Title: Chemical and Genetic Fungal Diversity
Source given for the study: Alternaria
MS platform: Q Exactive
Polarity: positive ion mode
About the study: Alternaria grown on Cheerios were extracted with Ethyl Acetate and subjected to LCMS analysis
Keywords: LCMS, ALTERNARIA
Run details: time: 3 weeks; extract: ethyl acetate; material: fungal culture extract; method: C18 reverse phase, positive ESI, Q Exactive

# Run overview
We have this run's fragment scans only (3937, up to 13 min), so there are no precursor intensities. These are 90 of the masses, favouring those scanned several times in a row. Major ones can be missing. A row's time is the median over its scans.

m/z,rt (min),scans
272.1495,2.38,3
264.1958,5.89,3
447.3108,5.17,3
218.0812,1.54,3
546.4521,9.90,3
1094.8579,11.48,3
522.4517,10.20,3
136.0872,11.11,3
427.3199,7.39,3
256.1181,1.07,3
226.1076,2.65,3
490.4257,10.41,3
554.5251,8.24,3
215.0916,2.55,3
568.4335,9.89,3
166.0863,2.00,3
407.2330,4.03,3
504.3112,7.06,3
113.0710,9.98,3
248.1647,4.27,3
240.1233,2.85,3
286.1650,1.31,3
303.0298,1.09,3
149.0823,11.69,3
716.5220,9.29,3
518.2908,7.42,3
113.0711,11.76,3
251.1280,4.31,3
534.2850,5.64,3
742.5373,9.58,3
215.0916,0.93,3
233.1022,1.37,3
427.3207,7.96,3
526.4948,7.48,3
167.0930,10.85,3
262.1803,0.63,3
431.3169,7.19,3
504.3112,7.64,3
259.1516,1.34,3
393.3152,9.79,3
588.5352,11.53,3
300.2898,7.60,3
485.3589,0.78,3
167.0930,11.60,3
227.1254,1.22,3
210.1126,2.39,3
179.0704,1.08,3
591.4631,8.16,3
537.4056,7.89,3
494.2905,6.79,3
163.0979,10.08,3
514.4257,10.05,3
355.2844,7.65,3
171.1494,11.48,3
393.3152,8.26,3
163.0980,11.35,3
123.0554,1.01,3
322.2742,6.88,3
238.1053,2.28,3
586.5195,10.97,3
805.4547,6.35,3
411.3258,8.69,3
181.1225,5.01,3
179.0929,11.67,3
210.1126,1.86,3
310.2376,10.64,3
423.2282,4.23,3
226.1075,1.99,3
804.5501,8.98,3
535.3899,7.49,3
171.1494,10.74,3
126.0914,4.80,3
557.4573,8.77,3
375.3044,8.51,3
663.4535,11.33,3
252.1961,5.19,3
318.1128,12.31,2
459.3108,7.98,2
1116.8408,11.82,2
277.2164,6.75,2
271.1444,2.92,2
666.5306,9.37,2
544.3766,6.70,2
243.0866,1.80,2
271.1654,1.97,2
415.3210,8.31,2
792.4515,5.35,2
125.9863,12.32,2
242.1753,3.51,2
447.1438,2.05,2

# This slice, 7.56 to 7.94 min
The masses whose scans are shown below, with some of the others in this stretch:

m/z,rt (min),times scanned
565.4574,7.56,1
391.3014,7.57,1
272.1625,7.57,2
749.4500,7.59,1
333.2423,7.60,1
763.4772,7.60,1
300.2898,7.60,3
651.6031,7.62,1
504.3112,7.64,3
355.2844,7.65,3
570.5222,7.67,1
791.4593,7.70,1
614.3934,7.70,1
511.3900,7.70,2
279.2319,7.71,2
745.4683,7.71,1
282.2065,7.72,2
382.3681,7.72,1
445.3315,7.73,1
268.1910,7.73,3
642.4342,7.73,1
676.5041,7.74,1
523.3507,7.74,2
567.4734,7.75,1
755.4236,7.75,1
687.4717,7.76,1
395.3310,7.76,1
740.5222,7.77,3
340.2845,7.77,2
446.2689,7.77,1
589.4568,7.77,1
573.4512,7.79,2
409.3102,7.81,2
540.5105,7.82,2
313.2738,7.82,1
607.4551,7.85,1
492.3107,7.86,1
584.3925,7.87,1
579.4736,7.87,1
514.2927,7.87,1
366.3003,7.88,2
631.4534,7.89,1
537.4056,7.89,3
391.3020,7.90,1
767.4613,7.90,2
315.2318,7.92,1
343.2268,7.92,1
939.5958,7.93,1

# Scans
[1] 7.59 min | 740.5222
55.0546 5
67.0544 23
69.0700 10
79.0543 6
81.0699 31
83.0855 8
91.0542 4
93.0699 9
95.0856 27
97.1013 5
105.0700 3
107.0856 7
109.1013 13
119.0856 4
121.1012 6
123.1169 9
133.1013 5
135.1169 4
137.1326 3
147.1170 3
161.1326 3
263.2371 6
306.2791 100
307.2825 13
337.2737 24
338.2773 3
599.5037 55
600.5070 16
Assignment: PE 36:4, C41H74NO8P, [M+H]+; phosphatidylethanolamine by its class-specific fragments. Sum composition; the individual chains are not resolved.
Assigned peaks: 55.0546 C4H7+; 67.0544 C5H7+; 69.0700 C5H9+; 79.0543 C6H7+; 81.0699 C6H9+; 83.0855 C6H11+; 93.0699 C7H9+; 95.0856 C7H11+; 97.1013 C7H13+; 107.0856 C8H11+; 109.1013 C8H13+; 121.1012 C9H13+; 123.1169 C9H15+; 133.1013 C10H13+; 135.1169 C10H15+; 263.2371 C18H31O+; 306.2791 C20H36NO+; 337.2737 C21H37O3+; 599.5037 C39H67O4+

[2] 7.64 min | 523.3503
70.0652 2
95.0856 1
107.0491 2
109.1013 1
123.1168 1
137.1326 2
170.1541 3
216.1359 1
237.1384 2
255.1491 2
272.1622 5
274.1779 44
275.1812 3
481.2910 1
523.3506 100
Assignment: Fragments with one fitting formula: 170.1541 C10H20NO+, 70.0652 C4H8N+.

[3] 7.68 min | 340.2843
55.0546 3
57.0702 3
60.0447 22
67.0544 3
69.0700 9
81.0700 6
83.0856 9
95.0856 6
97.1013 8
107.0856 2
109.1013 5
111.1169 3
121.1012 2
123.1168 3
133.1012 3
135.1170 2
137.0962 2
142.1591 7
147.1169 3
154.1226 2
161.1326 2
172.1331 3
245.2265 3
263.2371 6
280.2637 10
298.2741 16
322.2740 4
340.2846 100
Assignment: Ion C20H38NO3+, likely [M+H]+ of C20H37NO3; structure open. (p = 0.80). Likely class: Fatty Acyls.
Assigned peaks: 55.0546 C4H7+; 57.0702 C4H9+; 60.0447 C2H6NO+; 67.0544 C5H7+; 69.0700 C5H9+; 81.0700 C6H9+; 83.0856 C6H11+; 95.0856 C7H11+; 97.1013 C7H13+; 107.0856 C8H11+; 109.1013 C8H13+; 111.1169 C8H15+; 121.1012 C9H13+; 123.1168 C9H15+; 133.1012 C10H13+; 135.1170 C10H15+; 137.0962 C9H13O+; 142.1591 C9H20N+; 147.1169 C11H15+; 154.1226 C9H16NO+; 161.1326 C12H17+; 172.1331 C9H18NO2+; 245.2265 C18H29+; 263.2371 C18H31O+ loss of C2H7NO2; 280.2637 C18H34NO+ loss of C2H4O2; 298.2741 C18H36NO2+ loss of C2H2O; 322.2740 C20H36NO2+ loss of H2O; 340.2846 C20H38NO3+ (precursor)

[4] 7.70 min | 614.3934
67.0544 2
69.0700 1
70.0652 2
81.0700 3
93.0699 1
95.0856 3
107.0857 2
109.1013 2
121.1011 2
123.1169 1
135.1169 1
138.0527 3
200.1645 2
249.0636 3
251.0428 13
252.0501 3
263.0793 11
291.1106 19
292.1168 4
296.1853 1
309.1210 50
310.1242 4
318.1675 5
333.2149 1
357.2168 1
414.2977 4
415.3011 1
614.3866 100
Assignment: Fragments with one fitting formula: 95.0856 C7H11+, 81.0700 C6H9+.

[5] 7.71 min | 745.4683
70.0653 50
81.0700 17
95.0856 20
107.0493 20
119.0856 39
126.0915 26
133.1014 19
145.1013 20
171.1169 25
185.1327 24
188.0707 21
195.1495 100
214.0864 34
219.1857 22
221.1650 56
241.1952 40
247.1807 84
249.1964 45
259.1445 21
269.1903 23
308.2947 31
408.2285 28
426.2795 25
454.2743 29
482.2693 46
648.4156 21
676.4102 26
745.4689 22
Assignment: Fragments with one fitting formula: 171.1169 C13H15+, 145.1013 C11H13+, 133.1014 C10H13+, 126.0915 C7H12NO+, 119.0856 C9H11+, 107.0493 C7H7O+, 95.0856 C7H11+, 81.0700 C6H9+, 70.0653 C4H8N+. Possible markers: 70.0653 (proline immonium).

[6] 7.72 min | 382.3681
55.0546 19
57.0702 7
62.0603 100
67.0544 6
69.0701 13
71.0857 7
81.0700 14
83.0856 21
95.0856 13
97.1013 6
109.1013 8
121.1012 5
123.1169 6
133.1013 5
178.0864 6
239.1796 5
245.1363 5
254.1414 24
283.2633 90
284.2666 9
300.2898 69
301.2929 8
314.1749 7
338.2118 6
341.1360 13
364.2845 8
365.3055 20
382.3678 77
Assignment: [M+H]+ of NAE 22:1, C24H47NO2 (rule-based lipid annotation).
Assigned peaks: 55.0546 C4H7+; 57.0702 C4H9+; 62.0603 C2H8NO+; 67.0544 C5H7+; 69.0701 C5H9+; 71.0857 C5H11+; 81.0700 C6H9+; 83.0856 C6H11+; 95.0856 C7H11+; 97.1013 C7H13+; 109.1013 C8H13+; 121.1012 C9H13+; 123.1169 C9H15+; 133.1013 C10H13+; 283.2633 C18H35O2+ loss of C6H13N; 300.2898 C18H38NO2+ loss of C6H10; 382.3678 C24H48NO2+ (precursor)

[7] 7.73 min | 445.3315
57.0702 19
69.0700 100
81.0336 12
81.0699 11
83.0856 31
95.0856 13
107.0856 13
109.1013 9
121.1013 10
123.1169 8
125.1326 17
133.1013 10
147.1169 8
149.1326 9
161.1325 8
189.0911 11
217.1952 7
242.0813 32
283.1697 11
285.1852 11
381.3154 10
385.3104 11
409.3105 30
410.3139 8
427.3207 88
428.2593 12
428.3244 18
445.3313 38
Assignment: Ion C28H45O4+, likely [M+H]+ of C28H44O4; structure open. (p = 0.91).
Chance of each structure for C28H44O4 [M+H]+: 33% 3beta,5alpha,9alpha-trihydroxyergosta-7,22-dien-6-one, CC(C)C(C)C=CC(C)C1CCC2C3=CC(=O)C4(O)CC(O)CCC4(C)C3(O)CCC21C; 8% CC(C)C(C)C=CC(C)C1CCC2C3(CCC12C)CC(=O)C1(O)CC(O)CCC1(C)C3=O; 7% CC(C)C(C)C=CC(C)C1CCC2C1(C)CCC1C23OOC2(C=C3O)CC(O)CCC12C; 3% 5,9-Epidioxy-3-hydroxyergost-7-en-6-one, CC(C)C(C)CCC(C)C1CCC2C3=CC(=O)C45CC(O)CCC4(C)C3(CCC21C)OO5; 49% something else
Assigned peaks: 57.0702 C4H9+; 69.0700 C5H9+; 81.0336 C5H5O+; 81.0699 C6H9+; 83.0856 C6H11+; 95.0856 C7H11+; 107.0856 C8H11+; 109.1013 C8H13+; 121.1013 C9H13+; 123.1169 C9H15+; 125.1326 C9H17+; 133.1013 C10H13+; 147.1169 C11H15+; 149.1326 C11H17+; 161.1325 C12H17+; 189.0911 C12H13O2+; 217.1952 C16H25+; 285.1852 C19H25O2+; 381.3154 C27H41O+ loss of CH2O2 + H2O; 385.3104 C26H41O2+ loss of C2H4O2; 409.3105 C28H41O2+ loss of 2 H2O; 427.3207 C28H43O3+ loss of H2O; 445.3313 C28H45O4+ (precursor)

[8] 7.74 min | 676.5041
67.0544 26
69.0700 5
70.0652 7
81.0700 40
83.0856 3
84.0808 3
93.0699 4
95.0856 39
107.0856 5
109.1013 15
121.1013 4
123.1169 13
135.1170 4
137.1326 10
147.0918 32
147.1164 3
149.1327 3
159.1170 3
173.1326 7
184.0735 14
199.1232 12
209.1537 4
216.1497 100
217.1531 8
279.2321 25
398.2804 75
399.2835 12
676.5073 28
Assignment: Fragments with one fitting formula: 173.1326 C13H17+, 147.0918 C9H11N2+, 137.1326 C10H17+, 123.1169 C9H15+, 109.1013 C8H13+, 95.0856 C7H11+, 81.0700 C6H9+, 70.0652 C4H8N+, 67.0544 C5H7+.

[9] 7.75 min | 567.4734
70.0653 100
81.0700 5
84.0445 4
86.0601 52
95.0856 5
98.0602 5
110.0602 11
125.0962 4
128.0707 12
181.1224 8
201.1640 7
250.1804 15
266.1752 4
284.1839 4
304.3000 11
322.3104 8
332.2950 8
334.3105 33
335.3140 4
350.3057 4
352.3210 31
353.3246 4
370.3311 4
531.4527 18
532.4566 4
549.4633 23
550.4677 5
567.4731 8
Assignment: Ion formula C33H63N2O5+; adduct and structure open. (p = 0.94).
Assigned peaks: 70.0653 C4H8N+; 81.0700 C6H9+; 86.0601 C4H8NO+; 95.0856 C7H11+; 98.0602 C5H8NO+; 110.0602 C6H8NO+; 125.0962 C8H13O+; 128.0707 C6H10NO2+; 181.1224 C11H17O2+; 201.1640 C15H21+; 250.1804 C15H24NO2+; 266.1752 C15H24NO3+; 304.3000 C21H38N+; 322.3104 C21H40NO+; 332.2950 C22H38NO+; 334.3105 C22H40NO+; 352.3210 C22H42NO2+; 531.4527 C33H59N2O3+ loss of 2 H2O; 549.4633 C33H61N2O4+ loss of H2O; 567.4731 C33H63N2O5+ (precursor)

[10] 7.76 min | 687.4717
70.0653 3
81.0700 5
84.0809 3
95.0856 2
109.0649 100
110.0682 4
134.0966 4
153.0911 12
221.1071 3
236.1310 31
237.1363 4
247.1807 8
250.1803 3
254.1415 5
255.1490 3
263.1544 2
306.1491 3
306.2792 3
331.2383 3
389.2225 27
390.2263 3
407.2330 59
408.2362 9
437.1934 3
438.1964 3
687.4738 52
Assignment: Fragments with one fitting formula: 153.0911 C9H13O2+, 109.0649 C7H9O+, 81.0700 C6H9+.

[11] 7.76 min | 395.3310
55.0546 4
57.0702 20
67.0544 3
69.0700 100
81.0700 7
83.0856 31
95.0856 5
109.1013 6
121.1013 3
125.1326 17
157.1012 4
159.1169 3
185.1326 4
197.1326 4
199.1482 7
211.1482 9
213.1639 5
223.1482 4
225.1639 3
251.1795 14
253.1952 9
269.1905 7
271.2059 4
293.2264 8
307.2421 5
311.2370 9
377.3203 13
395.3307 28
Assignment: Ion C28H43O+, likely [M+H]+ of C28H42O; structure open. (p = 0.77). Likely class: Steroids and steroid derivatives.
Chance of each structure: 34% CC(C)C(C)C=CC(C)C1CC=C2C3=C(CCC21C)C1(C)CCC(O)CC1=CC3 as [M+H]+; 14% Cerevisterol, CC(C)C(C)C=CC(C)C1CCC2C3=CC(O)C4(O)CC(O)CCC4(C)C3CCC21C as [M+H-2H2O]+; 52% something else
Assigned peaks: 57.0702 C4H9+; 69.0700 C5H9+; 81.0700 C6H9+; 83.0856 C6H11+; 95.0856 C7H11+; 109.1013 C8H13+; 125.1326 C9H17+; 185.1326 C14H17+; 199.1482 C15H19+; 211.1482 C16H19+; 213.1639 C16H21+; 251.1795 C19H23+; 253.1952 C19H25+; 269.1905 C19H25O+; 293.2264 C22H29+; 307.2421 C23H31+ loss of C5H12O; 311.2370 C22H31O+ loss of C6H12; 377.3203 C28H41+ loss of H2O; 395.3307 C28H43O+ (precursor)

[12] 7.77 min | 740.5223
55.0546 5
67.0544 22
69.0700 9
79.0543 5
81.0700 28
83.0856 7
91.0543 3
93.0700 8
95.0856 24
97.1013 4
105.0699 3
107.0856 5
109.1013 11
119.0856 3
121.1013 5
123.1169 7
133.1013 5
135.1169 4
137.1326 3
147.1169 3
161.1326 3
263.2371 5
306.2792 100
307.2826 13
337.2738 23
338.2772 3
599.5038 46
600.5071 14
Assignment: PE 36:4, C41H74NO8P, [M+H]+; phosphatidylethanolamine by its class-specific fragments.
Assigned peaks: 55.0546 C4H7+; 67.0544 C5H7+; 69.0700 C5H9+; 79.0543 C6H7+; 81.0700 C6H9+; 83.0856 C6H11+; 93.0700 C7H9+; 95.0856 C7H11+; 107.0856 C8H11+; 109.1013 C8H13+; 121.1013 C9H13+; 123.1169 C9H15+; 133.1013 C10H13+; 263.2371 C18H31O+; 306.2792 C20H36NO+; 337.2738 C21H37O3+; 599.5038 C39H67O4+

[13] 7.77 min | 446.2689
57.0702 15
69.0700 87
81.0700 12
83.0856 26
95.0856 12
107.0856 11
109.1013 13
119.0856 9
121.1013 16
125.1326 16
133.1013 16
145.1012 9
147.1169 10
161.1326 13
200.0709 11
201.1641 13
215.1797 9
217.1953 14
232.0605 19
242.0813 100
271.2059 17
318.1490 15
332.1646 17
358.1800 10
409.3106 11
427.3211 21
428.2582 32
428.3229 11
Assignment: Level 4: C29H36NO3+.
Assigned peaks: 57.0702 C4H9+; 69.0700 C5H9+; 81.0700 C6H9+; 83.0856 C6H11+; 95.0856 C7H11+; 107.0856 C8H11+; 109.1013 C8H13+; 119.0856 C9H11+; 121.1013 C9H13+; 125.1326 C9H17+; 133.1013 C10H13+; 145.1012 C11H13+; 147.1169 C11H15+; 161.1326 C12H17+; 200.0709 C12H10NO2+; 201.1641 C15H21+; 215.1797 C16H23+; 217.1953 C16H25+; 242.0813 C14H12NO3+; 271.2059 C19H27O+; 318.1490 C21H20NO2+; 332.1646 C22H22NO2+; 358.1800 C24H24NO2+ loss of C5H12O; 428.2582 C29H34NO2+ loss of H2O

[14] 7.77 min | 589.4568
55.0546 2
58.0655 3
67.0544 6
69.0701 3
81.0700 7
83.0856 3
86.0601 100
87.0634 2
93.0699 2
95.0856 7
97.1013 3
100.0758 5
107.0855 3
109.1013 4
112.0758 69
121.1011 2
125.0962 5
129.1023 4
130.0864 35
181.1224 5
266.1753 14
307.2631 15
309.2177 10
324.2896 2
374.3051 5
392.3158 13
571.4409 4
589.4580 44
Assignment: Best ion formula, uncertain: C33H62N2NaO5+. This ion alone may not settle the call. (p = 0.86).
Assigned peaks: 67.0544 C5H7+; 81.0700 C6H9+; 86.0601 C4H8NO+; 95.0856 C7H11+; 100.0758 C5H10NO+; 112.0758 C6H10NO+; 125.0962 C8H13O+; 130.0864 C6H12NO2+; 181.1224 C11H17O2+; 266.1753 C15H24NO3+; 307.2631 C20H35O2+; 309.2177 C17H29N2O3+; 374.3051 C24H40NO2+; 392.3158 C24H42NO3+; 589.4580 C33H62N2NaO5+ (precursor)

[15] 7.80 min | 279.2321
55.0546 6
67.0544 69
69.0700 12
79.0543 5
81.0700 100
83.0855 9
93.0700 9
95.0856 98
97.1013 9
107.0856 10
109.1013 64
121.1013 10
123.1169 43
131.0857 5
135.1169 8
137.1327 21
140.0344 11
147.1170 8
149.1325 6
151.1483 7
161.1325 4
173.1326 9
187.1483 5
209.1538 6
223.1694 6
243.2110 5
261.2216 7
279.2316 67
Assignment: Ion formula C18H31O2+; adduct and structure open. (p = 1.00). Likely class: Fatty Acyls.
Assigned peaks: 55.0546 C4H7+; 67.0544 C5H7+; 69.0700 C5H9+; 79.0543 C6H7+; 81.0700 C6H9+; 83.0855 C6H11+; 93.0700 C7H9+; 95.0856 C7H11+; 97.1013 C7H13+; 107.0856 C8H11+; 109.1013 C8H13+; 121.1013 C9H13+; 123.1169 C9H15+; 131.0857 C10H11+; 135.1169 C10H15+; 137.1327 C10H17+; 147.1170 C11H15+; 149.1325 C11H17+; 151.1483 C11H19+; 161.1325 C12H17+; 209.1538 C13H21O2+ loss of C5H10; 223.1694 C14H23O2+ loss of C4H8; 243.2110 C18H27+ loss of 2 H2O; 261.2216 C18H29O+ loss of H2O; 279.2316 C18H31O2+ (precursor)

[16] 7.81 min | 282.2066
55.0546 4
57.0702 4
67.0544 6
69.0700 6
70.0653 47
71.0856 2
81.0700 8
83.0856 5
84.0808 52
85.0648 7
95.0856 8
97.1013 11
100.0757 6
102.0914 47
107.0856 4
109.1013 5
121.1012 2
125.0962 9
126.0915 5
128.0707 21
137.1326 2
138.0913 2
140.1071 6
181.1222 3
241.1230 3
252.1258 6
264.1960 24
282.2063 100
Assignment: Ion C16H28NO3+, likely [M+H]+ of C16H27NO3; structure open. (p = 0.95). Likely class: Pyrrolidines.
Chance of each structure for C16H27NO3 [M+H]+: 25% CC=CCCCCC(=O)C(C)C(=O)N1CCCC1CO; 75% something else
Assigned peaks: 55.0546 C4H7+; 57.0702 C4H9+; 67.0544 C5H7+; 69.0700 C5H9+; 70.0653 C4H8N+; 71.0856 C5H11+; 81.0700 C6H9+; 83.0856 C6H11+; 84.0808 C5H10N+; 85.0648 C5H9O+; 95.0856 C7H11+; 97.1013 C7H13+; 100.0757 C5H10NO+; 102.0914 C5H12NO+; 107.0856 C8H11+; 109.1013 C8H13+; 121.1012 C9H13+; 125.0962 C8H13O+; 126.0915 C7H12NO+; 128.0707 C6H10NO2+; 137.1326 C10H17+; 138.0913 C8H12NO+; 140.1071 C8H14NO+; 181.1222 C11H17O2+; 264.1960 C16H26NO2+ loss of H2O; 282.2063 C16H28NO3+ (precursor)

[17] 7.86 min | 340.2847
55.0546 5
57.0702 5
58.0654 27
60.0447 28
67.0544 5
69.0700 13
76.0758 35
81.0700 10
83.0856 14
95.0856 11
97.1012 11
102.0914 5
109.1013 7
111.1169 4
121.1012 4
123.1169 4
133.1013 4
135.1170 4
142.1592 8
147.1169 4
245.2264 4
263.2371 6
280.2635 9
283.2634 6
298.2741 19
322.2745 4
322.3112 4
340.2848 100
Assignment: Ion C20H38NO3+, likely [M+H]+ of C20H37NO3; structure open. (p = 0.72).
Assigned peaks: 55.0546 C4H7+; 57.0702 C4H9+; 58.0654 C3H8N+; 60.0447 C2H6NO+; 67.0544 C5H7+; 69.0700 C5H9+; 76.0758 C3H10NO+; 81.0700 C6H9+; 83.0856 C6H11+; 95.0856 C7H11+; 97.1012 C7H13+; 102.0914 C5H12NO+; 109.1013 C8H13+; 111.1169 C8H15+; 121.1012 C9H13+; 123.1169 C9H15+; 133.1013 C10H13+; 135.1170 C10H15+; 142.1592 C9H20N+; 147.1169 C11H15+; 245.2264 C18H29+; 263.2371 C18H31O+ loss of C2H7NO2; 280.2635 C18H34NO+ loss of C2H4O2; 283.2634 C18H35O2+ loss of C2H3NO; 298.2741 C18H36NO2+ loss of C2H2O; 322.2745 C20H36NO2+ loss of H2O; 340.2848 C20H38NO3+ (precursor)

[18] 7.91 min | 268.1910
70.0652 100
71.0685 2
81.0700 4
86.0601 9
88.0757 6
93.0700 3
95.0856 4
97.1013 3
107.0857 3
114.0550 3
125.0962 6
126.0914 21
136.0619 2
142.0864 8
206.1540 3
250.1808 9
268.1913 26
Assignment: Ion formula C15H26NO3+; adduct and structure open. (p = 1.00).
Assigned peaks: 70.0652 C4H8N+; 81.0700 C6H9+; 86.0601 C4H8NO+; 88.0757 C4H10NO+; 95.0856 C7H11+; 125.0962 C8H13O+; 126.0914 C7H12NO+; 142.0864 C7H12NO2+; 250.1808 C15H24NO2+ loss of H2O; 268.1913 C15H26NO3+ (precursor)

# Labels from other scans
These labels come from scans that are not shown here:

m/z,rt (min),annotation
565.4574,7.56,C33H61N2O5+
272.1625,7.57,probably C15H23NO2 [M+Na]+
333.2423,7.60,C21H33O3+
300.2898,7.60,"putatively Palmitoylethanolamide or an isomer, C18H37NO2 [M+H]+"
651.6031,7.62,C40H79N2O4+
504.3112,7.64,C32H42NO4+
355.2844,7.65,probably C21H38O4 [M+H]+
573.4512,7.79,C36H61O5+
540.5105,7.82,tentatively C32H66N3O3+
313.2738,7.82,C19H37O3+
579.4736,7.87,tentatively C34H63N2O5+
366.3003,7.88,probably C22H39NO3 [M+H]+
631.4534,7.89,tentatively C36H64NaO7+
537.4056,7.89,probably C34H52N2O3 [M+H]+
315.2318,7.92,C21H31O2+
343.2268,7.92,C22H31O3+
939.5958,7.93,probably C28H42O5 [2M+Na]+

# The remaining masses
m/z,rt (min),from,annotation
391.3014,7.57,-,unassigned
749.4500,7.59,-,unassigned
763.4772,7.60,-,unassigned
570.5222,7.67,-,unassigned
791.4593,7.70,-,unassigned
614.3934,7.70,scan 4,unassigned
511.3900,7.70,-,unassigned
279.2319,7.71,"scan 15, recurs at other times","C18H31O2+ (perhaps background, or a peak's tail)"
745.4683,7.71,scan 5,unassigned
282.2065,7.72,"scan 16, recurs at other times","probably C16H27NO3 [M+H]+ (perhaps background, or a peak's tail)"
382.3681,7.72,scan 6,"NAE 22:1, C24H47NO2 [M+H]+"
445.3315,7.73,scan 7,probably C28H44O4 [M+H]+
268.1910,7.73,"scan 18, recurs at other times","C15H26NO3+ (perhaps background, or a peak's tail)"
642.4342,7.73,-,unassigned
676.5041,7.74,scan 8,unassigned
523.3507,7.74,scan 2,unassigned
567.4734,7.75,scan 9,C33H63N2O5+
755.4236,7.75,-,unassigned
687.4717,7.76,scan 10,unassigned
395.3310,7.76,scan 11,probably C28H42O [M+H]+
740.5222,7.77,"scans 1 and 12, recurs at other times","PE 36:4, C41H74NO8P [M+H]+ (perhaps background, or a peak's tail)"
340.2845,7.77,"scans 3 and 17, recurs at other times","probably C20H37NO3 [M+H]+ (perhaps background, or a peak's tail)"
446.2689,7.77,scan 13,C29H36NO3+
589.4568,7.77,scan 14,tentatively C33H62N2NaO5+
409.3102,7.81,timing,probably [M+H-2H2O]+ of the molecule that gives 445.3315 (C28H44O4)
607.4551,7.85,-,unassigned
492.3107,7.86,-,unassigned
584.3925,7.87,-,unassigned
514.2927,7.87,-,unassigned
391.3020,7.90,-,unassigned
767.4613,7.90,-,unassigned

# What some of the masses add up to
- At 7.73 min, 2 masses probably come from one molecule, C28H44O4: 445.3315 [M+H]+ and 409.3102 [M+H-2H2O]+.